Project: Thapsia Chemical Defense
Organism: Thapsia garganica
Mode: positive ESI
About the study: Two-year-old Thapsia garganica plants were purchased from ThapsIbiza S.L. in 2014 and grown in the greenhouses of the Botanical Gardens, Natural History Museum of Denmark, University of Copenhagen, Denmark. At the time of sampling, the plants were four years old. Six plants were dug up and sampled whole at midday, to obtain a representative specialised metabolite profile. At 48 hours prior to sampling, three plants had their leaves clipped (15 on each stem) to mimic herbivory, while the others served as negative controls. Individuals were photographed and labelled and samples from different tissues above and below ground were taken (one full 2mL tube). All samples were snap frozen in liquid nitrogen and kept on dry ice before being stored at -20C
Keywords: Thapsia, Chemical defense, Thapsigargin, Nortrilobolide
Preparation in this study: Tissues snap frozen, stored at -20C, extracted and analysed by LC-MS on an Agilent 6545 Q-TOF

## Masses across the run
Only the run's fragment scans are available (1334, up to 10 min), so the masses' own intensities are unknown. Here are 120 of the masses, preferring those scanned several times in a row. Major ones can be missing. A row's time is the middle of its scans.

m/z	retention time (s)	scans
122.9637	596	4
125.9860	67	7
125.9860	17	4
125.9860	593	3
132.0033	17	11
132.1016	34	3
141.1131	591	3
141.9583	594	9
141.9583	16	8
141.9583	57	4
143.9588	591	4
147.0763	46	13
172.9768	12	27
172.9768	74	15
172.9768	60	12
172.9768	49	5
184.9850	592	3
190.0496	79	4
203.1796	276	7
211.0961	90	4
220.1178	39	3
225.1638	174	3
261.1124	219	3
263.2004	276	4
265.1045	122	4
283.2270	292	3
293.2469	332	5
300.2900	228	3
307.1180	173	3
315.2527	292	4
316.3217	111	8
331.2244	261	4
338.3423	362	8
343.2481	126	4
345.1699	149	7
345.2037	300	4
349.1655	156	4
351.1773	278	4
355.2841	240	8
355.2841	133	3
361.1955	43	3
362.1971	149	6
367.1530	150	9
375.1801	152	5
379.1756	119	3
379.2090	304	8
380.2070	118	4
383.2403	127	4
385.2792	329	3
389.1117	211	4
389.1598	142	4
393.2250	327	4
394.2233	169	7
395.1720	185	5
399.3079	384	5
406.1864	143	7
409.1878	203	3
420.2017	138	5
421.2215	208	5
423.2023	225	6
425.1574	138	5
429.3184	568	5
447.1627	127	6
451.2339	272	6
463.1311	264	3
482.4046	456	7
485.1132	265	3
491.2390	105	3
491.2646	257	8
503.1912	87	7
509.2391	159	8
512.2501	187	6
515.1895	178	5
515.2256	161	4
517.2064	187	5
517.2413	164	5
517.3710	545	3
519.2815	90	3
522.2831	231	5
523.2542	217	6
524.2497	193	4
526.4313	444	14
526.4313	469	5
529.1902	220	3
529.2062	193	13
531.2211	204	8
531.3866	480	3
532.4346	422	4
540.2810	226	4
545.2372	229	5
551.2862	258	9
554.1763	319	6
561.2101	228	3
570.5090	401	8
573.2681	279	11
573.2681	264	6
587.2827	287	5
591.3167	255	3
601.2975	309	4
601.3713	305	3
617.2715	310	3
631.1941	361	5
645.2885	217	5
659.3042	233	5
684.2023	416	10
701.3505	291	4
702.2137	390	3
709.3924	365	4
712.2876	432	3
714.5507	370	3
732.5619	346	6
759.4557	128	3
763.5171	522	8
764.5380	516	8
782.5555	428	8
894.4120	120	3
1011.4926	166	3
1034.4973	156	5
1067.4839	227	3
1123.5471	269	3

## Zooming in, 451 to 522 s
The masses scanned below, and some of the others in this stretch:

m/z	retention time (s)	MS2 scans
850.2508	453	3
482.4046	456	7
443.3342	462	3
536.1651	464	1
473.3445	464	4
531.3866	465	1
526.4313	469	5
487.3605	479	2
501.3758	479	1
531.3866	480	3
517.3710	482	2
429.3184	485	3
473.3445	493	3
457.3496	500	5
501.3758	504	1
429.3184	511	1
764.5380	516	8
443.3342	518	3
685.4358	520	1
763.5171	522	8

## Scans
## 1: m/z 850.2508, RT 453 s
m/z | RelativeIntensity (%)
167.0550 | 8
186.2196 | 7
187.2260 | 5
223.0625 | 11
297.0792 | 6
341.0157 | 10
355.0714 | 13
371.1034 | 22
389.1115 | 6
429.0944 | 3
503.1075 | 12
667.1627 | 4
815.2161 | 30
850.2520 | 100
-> Likely siloxane background ion.

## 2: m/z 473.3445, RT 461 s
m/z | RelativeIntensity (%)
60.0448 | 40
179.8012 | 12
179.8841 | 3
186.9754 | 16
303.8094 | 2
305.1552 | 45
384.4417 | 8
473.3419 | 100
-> Likely formula C24H50O7 ([M+Na]+, ion C24H50NaO7+).

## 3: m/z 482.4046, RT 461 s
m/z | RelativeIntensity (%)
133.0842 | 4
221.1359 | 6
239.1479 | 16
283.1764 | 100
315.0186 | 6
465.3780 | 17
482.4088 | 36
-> Composition C25H56NO7+; not identified further. This scan alone may not settle the call.

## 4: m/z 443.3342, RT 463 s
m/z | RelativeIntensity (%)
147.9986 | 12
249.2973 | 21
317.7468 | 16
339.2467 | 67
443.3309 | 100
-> Best ion formula, uncertain: C23H48NaO6+. This scan alone may not settle the call.

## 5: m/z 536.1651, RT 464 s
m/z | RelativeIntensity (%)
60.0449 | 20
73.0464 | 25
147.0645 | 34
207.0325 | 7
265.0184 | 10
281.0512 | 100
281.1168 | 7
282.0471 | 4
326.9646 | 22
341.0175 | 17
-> Likely siloxane background ion.

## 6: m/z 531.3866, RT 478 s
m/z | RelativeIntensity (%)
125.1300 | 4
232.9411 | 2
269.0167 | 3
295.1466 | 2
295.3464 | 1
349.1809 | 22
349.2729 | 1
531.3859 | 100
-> Best ion formula, uncertain: C27H56NaO8+. Likely class: Organooxygen compounds. This ion alone may not settle the call.

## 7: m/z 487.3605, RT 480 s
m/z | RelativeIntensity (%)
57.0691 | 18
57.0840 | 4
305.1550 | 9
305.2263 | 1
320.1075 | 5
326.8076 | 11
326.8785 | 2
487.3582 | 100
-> Likely formula C25H52O7 ([M+Na]+, ion C25H52NaO7+). This scan alone may not settle the call.
Chance of each structure for C25H52O7 [M+Na]+:
- CCCCCCCCCCCCCOCCOCCOCCOCCOCCOCCO (0.35)
- CC(C)CCCCCCCCCCOCCOCCOCCOCCOCCOCCO (0.03)
- other (0.62)

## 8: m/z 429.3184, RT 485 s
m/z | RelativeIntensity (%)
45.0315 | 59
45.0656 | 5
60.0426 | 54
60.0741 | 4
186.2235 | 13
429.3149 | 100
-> Best ion formula, uncertain: C22H46NaO6+. This scan alone may not settle the call. Much of the strong signal is not assigned to this ion.

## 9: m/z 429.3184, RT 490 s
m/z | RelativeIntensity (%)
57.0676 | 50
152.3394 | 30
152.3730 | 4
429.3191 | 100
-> Best ion formula, uncertain: C22H46NaO6+. This scan alone may not settle the call.

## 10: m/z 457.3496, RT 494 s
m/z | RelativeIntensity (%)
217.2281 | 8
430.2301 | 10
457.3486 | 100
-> Best ion formula, uncertain: C24H50NaO6+. This scan alone may not settle the call.

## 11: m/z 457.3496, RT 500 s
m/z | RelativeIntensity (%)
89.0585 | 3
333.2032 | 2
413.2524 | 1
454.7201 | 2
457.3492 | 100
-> Best ion formula, uncertain: C24H50NaO6+. This scan alone may not settle the call.

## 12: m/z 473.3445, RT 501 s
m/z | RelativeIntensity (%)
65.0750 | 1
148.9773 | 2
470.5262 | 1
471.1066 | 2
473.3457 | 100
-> Best ion formula, uncertain: C24H50NaO7+. This scan alone may not settle the call.

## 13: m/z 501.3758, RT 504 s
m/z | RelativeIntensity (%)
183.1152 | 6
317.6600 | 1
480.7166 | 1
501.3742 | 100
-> [M+Na]+ of C26H54O7; a weak lead is 3,6,9,12,15,18-Hexaoxadotriacontan-1-ol, CCCCCCCCCCCCCCOCCOCCOCCOCCOCCOCCO or something close to it. This scan alone may not settle the call.

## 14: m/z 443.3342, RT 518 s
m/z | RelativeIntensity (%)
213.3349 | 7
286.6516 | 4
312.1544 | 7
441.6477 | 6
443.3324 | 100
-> Best ion formula, uncertain: C23H48NaO6+. This scan alone may not settle the call.

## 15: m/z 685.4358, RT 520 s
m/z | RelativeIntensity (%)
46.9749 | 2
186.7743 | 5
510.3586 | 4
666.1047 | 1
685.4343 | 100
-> Composition C42H63NaO4P+; not identified further. This ion alone may not settle the call.

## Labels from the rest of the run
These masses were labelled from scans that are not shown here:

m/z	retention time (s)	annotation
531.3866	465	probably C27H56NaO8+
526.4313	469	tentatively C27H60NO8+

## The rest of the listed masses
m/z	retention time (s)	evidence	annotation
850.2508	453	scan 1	probably a siloxane background ion
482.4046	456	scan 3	probably C25H56NO7+
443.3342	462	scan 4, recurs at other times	tentatively C23H48NaO6+ (perhaps background, or a peak's tail)
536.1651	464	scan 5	probably a siloxane background ion
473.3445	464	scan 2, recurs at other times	probably C24H50O7 [M+Na]+ (perhaps background, or a peak's tail)
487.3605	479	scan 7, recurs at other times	probably C25H52O7 [M+Na]+ (perhaps background, or a peak's tail)
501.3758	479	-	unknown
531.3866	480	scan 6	tentatively C27H56NaO8+
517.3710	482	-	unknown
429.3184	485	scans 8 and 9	tentatively C22H46NaO6+ (the spectrum may be mixed)
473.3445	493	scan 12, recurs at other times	tentatively C24H50NaO7+ (perhaps background, or a peak's tail)
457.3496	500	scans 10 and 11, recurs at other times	tentatively C24H50NaO6+ (perhaps background, or a peak's tail)
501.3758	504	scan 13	tentatively 3,6,9,12,15,18-Hexaoxadotriacontan-1-ol or an isomer, C26H54O7 [M+Na]+, usually a lab contaminant
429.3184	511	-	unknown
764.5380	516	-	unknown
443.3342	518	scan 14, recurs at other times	tentatively C23H48NaO6+ (perhaps background, or a peak's tail)
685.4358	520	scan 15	probably C42H63NaO4P+
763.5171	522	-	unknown